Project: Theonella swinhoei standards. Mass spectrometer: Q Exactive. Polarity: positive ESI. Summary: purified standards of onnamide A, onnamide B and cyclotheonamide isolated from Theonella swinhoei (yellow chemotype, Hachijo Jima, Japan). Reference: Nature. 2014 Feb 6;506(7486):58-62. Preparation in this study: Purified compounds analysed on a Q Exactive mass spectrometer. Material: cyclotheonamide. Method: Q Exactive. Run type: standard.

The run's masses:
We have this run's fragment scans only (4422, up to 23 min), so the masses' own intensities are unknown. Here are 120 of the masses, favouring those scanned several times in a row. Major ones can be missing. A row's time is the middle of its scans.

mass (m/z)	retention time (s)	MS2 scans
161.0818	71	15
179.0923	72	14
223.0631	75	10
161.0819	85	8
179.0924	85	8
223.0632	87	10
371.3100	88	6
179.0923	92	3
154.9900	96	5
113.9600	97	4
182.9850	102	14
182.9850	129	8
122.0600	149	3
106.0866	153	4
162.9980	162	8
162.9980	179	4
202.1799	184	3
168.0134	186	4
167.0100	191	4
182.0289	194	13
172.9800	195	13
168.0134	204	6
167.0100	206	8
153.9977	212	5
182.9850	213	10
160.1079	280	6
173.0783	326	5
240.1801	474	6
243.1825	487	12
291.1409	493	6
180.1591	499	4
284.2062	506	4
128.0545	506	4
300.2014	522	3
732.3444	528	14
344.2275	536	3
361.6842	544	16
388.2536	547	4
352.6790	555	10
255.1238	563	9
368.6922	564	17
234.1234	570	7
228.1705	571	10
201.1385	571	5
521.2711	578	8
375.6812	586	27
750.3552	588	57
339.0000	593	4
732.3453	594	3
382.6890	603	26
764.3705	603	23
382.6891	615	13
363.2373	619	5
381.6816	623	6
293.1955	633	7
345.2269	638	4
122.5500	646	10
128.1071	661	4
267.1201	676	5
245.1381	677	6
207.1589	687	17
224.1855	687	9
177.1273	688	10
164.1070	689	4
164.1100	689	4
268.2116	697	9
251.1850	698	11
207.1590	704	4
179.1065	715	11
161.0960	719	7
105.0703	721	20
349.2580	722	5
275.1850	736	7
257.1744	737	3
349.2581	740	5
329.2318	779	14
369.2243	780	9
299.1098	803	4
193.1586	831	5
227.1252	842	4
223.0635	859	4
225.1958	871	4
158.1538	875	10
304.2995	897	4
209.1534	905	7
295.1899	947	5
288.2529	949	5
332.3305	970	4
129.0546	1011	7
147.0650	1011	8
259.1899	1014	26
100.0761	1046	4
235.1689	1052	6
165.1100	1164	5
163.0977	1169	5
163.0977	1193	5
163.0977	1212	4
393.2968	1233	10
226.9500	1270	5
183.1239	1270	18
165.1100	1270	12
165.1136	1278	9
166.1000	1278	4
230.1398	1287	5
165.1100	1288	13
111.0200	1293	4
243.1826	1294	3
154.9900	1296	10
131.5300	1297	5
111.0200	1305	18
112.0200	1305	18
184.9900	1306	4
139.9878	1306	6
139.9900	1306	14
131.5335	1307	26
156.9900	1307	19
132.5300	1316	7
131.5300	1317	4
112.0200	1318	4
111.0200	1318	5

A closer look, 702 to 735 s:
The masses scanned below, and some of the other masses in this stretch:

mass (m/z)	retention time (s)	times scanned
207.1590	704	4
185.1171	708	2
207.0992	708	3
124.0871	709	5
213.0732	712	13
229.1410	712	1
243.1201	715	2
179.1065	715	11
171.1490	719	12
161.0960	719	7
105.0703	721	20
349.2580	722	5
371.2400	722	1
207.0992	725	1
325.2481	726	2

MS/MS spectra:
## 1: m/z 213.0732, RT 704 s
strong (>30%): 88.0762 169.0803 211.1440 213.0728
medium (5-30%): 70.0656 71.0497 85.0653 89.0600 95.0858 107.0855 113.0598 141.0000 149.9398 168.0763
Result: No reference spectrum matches. Formula: undetermined. Low-mass fragments fit 168.0763 C7H10N3O2+, 113.0598 C6H9O2+, 89.0600 C4H9O2+, 85.0653 C5H9O+, 71.0497 C4H7O+, 70.0656 C4H8N+.

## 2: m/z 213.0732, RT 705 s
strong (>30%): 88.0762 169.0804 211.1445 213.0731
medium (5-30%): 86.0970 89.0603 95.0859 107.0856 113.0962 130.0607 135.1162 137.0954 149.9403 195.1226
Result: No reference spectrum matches. Formula: undetermined. Low-mass fragments fit 89.0603 C4H9O2+.

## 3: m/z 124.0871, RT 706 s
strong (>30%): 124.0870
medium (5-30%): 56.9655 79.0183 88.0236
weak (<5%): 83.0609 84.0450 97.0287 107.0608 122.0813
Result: The ion is C6H10N3+. May be an in-source fragment.

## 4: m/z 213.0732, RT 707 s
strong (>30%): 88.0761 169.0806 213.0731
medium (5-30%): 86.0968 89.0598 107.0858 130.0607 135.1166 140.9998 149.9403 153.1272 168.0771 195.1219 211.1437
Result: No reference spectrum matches. Formula: undetermined. Low-mass fragments fit 168.0771 C7H10N3O2+, 89.0598 C4H9O2+.

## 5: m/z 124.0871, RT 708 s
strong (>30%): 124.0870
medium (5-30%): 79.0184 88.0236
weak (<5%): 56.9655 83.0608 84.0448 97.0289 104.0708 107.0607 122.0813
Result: The ion is C6H10N3+. May be an in-source fragment.

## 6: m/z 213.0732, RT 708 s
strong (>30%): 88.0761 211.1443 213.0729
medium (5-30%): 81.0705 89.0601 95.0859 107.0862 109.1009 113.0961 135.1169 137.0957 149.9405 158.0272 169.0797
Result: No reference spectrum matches. Formula: undetermined. Low-mass fragments fit 89.0601 C4H9O2+, 81.0705 C6H9+.

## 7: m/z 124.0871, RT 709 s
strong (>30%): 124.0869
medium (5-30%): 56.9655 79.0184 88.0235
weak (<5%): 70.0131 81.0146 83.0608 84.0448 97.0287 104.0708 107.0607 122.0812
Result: The ion is C6H10N3+. May be an in-source fragment.

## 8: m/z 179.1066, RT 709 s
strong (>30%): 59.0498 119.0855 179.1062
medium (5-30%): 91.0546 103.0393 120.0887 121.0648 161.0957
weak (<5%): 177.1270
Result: The ion is C11H15O2+.
Assigned peaks:
m/z 59.0498 C3H7O+ loss of C8H8O
m/z 91.0546 C7H7+ loss of C4H8O2
m/z 119.0855 C9H11+ loss of C2H4O2
m/z 121.0648 C8H9O+ loss of C3H6O
m/z 161.0957 C11H13O+ loss of H2O
m/z 179.1062 C11H15O2+ precursor

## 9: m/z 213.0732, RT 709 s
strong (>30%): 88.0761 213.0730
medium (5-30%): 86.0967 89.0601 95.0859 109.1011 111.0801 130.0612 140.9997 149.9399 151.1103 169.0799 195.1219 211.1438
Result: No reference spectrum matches. Formula: undetermined. Low-mass fragments fit 89.0601 C4H9O2+.

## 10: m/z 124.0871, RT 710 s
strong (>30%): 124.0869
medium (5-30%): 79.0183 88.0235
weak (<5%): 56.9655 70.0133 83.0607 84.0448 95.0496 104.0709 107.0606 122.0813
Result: The ion is C6H10N3+. May be an in-source fragment.

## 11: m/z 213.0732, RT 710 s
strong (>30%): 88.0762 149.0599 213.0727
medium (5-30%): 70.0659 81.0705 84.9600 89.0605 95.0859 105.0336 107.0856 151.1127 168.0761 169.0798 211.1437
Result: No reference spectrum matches. Formula: undetermined. Low-mass fragments fit 89.0605 C4H9O2+, 81.0705 C6H9+.

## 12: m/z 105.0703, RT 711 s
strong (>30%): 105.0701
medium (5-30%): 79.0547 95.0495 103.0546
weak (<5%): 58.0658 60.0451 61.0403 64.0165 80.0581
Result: Tentative composition C8H9+.

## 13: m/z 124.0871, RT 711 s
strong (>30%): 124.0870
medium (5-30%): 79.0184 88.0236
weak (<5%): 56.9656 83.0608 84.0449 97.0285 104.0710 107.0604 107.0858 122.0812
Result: Tentative composition C6H10N3+. This spectrum alone may not be enough to confirm it.

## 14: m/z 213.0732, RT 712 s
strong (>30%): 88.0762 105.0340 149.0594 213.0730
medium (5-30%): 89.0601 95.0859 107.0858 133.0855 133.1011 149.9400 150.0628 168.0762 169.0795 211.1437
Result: Tentative composition C8H14NaO5+. This spectrum alone may not be enough to confirm it.

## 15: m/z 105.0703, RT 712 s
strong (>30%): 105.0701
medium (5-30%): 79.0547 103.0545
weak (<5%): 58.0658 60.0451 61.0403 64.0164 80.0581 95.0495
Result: The ion is C8H9+.

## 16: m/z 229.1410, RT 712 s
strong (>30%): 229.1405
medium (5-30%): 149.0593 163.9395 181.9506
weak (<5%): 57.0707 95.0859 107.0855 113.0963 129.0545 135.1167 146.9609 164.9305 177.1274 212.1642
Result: Tentative composition C10H22NaO4+. This ion alone may not settle the call.

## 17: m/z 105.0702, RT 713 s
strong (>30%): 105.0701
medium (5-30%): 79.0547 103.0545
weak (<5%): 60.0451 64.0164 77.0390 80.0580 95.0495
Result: The ion is C8H9+.

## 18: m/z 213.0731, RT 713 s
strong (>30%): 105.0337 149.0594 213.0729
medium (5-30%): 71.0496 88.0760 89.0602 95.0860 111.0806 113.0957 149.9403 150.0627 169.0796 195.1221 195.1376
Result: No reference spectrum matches. Formula: undetermined. Low-mass fragments fit 111.0806 C7H11O+, 89.0602 C4H9O2+, 71.0496 C4H7O+.

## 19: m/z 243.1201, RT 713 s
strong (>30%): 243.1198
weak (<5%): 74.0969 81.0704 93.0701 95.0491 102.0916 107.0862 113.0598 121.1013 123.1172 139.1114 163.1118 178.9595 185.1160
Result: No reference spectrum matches. Formula: undetermined. Low-mass fragments fit 107.0862 C8H11+, 102.0916 C5H12NO+, 93.0701 C7H9+, 81.0704 C6H9+.

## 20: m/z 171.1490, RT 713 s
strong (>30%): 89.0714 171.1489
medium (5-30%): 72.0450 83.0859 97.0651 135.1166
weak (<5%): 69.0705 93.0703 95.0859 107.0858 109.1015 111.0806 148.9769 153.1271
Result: Tentatively 3-Cyclohexyl-1,1-dimethylurea, CN(C)C(=O)NC1CCCCC1 or a related isomer (C9H18N2O, [M+H]+).
Ranked candidates for C9H18N2O [M+H]+:
3-Cyclohexyl-1,1-dimethylurea, CN(C)C(=O)NC1CCCCC1: 0.29
other: 0.71
Assigned peaks:
m/z 69.0705 C5H9+ loss of C4H10N2O
m/z 72.0450 C3H6NO+ loss of C6H13N
m/z 83.0859 C6H11+ loss of C3H8N2O
m/z 89.0714 C3H9N2O+ loss of C6H10
m/z 93.0703 C7H9+
m/z 95.0859 C7H11+ loss of C2H8N2O
m/z 97.0651 C6H9O+ loss of C3H10N2
m/z 107.0858 C8H11+
m/z 109.1015 C8H13+ loss of CH6N2O
m/z 111.0806 C7H11O+ loss of C2H8N2
m/z 171.1489 C9H19N2O+ precursor

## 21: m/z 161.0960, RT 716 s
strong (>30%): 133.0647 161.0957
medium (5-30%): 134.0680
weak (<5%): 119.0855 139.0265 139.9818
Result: The ion is C11H13O+.
Assigned peaks:
m/z 119.0855 C9H11+ loss of C2H2O
m/z 133.0647 C9H9O+ loss of C2H4
m/z 161.0957 C11H13O+ precursor

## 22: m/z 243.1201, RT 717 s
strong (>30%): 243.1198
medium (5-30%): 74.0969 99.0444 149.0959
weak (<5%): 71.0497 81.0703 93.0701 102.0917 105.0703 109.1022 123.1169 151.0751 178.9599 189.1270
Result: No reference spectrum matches. Formula: undetermined. Low-mass fragments fit 102.0917 C5H12NO+, 81.0703 C6H9+.

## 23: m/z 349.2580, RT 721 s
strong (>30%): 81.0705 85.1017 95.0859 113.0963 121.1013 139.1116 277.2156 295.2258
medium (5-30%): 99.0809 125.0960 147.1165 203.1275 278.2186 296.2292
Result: C18H37O6+; most likely C18H36O6 as [M+H]+. No structure assigned.
Ranked candidates for C18H36O6 [M+H]+:
9,10,12,13-Tetrahydroxyoctadecanoic acid, CCCCCC(O)C(O)CC(O)C(O)CCCCCCCC(=O)O: 0.34
Tetrasclerol E, CCCC(O)C(O)CCC(O)C(O)CCCCCCCCC(=O)O: 0.06
other: 0.60
Assigned peaks:
m/z 81.0705 C6H9+
m/z 85.1017 C6H13+
m/z 95.0859 C7H11+
m/z 99.0809 C6H11O+
m/z 113.0963 C7H13O+
m/z 121.1013 C9H13+
m/z 125.0960 C8H13O+
m/z 139.1116 C9H15O+
m/z 147.1165 C11H15+
m/z 203.1275 C10H19O4+ loss of C8H18O2
m/z 277.2156 C18H29O2+

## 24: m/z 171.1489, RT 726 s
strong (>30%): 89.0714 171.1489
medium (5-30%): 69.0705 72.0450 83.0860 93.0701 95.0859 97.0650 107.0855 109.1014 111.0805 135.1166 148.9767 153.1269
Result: C9H19N2O+; most likely C9H18N2O as [M+H]+. No structure assigned. A better scan would help confirm this.
Ranked candidates for C9H18N2O [M+H]+:
3-Cyclohexyl-1,1-dimethylurea, CN(C)C(=O)NC1CCCCC1: 0.46
other: 0.54
Assigned peaks:
m/z 69.0705 C5H9+ loss of C4H10N2O
m/z 72.0450 C3H6NO+ loss of C6H13N
m/z 83.0860 C6H11+ loss of C3H8N2O
m/z 89.0714 C3H9N2O+ loss of C6H10
m/z 93.0701 C7H9+
m/z 95.0859 C7H11+ loss of C2H8N2O
m/z 97.0650 C6H9O+ loss of C3H10N2
m/z 107.0855 C8H11+
m/z 109.1014 C8H13+ loss of CH6N2O
m/z 111.0805 C7H11O+ loss of C2H8N2
m/z 171.1489 C9H19N2O+ precursor

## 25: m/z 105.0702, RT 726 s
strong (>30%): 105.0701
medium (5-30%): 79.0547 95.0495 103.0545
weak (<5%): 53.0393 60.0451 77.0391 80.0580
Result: The ion is C8H9+.

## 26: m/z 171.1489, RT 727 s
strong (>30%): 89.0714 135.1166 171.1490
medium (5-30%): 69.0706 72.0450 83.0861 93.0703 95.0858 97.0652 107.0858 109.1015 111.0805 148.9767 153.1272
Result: The ion is C9H19N2O+. A better scan would help confirm this.
Assigned peaks:
m/z 69.0706 C5H9+ loss of C4H10N2O
m/z 72.0450 C3H6NO+ loss of C6H13N
m/z 83.0861 C6H11+ loss of C3H8N2O
m/z 89.0714 C3H9N2O+ loss of C6H10
m/z 93.0703 C7H9+
m/z 95.0858 C7H11+ loss of C2H8N2O
m/z 97.0652 C6H9O+ loss of C3H10N2
m/z 107.0858 C8H11+
m/z 109.1015 C8H13+ loss of CH6N2O
m/z 111.0805 C7H11O+ loss of C2H8N2
m/z 171.1490 C9H19N2O+ precursor

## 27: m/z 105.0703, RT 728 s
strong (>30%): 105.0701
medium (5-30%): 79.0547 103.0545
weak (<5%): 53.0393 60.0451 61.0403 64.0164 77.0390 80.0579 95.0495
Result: The ion is C8H9+.

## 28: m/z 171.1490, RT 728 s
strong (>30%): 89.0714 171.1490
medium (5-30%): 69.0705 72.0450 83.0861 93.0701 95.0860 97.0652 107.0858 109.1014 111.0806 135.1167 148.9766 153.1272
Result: The ion is C9H19N2O+. A better scan would help confirm this.
Assigned peaks:
m/z 69.0705 C5H9+ loss of C4H10N2O
m/z 72.0450 C3H6NO+ loss of C6H13N
m/z 83.0861 C6H11+ loss of C3H8N2O
m/z 89.0714 C3H9N2O+ loss of C6H10
m/z 93.0701 C7H9+
m/z 95.0860 C7H11+ loss of C2H8N2O
m/z 97.0652 C6H9O+ loss of C3H10N2
m/z 107.0858 C8H11+
m/z 109.1014 C8H13+ loss of CH6N2O
m/z 111.0806 C7H11O+ loss of C2H8N2
m/z 171.1490 C9H19N2O+ precursor

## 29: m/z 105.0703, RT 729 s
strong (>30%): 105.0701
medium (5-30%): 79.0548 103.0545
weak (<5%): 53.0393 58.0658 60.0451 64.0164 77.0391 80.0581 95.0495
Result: The ion is C8H9+.

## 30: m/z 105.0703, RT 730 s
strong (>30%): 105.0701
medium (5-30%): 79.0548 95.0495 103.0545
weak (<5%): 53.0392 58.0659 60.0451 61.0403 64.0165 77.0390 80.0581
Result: The ion is C8H9+.

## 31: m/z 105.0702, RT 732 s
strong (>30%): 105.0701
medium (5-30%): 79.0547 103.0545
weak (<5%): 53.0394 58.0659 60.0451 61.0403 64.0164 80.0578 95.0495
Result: Tentative composition C8H9+.

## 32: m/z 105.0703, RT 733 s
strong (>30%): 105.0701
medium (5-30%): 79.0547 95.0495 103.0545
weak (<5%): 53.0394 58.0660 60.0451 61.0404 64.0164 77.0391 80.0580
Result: Tentative composition C8H9+.

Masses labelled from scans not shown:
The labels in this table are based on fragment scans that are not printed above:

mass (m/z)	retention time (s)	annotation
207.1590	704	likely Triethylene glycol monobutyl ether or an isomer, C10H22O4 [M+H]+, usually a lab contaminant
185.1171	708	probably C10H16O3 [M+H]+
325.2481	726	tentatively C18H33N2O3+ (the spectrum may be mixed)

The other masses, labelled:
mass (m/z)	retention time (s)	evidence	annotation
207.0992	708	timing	probably [M+Na]+ of the molecule that gives 185.1171 (C10H16O3)
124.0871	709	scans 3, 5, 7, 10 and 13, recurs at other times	probably C6H10N3+ (perhaps background, or a peak's tail)
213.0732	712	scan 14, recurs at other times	tentatively C8H14NaO5+ (perhaps background, or a peak's tail)
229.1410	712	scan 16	tentatively C10H22NaO4+
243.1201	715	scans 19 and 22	unknown
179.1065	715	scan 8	C11H15O2+
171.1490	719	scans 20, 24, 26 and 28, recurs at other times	tentatively 3-Cyclohexyl-1,1-dimethylurea or an isomer, C9H18N2O [M+H]+ (perhaps background, or a peak's tail)
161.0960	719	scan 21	C11H13O+
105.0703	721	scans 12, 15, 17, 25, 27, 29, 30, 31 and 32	tentatively C8H9+
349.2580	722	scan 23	probably C18H36O6 [M+H]+
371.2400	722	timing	probably [M+Na]+ of the molecule that gives 349.2580 (C18H36O6)
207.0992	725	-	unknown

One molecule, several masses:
- At 708 s, 2 masses probably come from one molecule, C10H16O3: 185.1171 [M+H]+ and 207.0992 [M+Na]+.
- At 722 s, 2 masses probably come from one molecule, C18H36O6: 349.2580 [M+H]+ and 371.2400 [M+Na]+.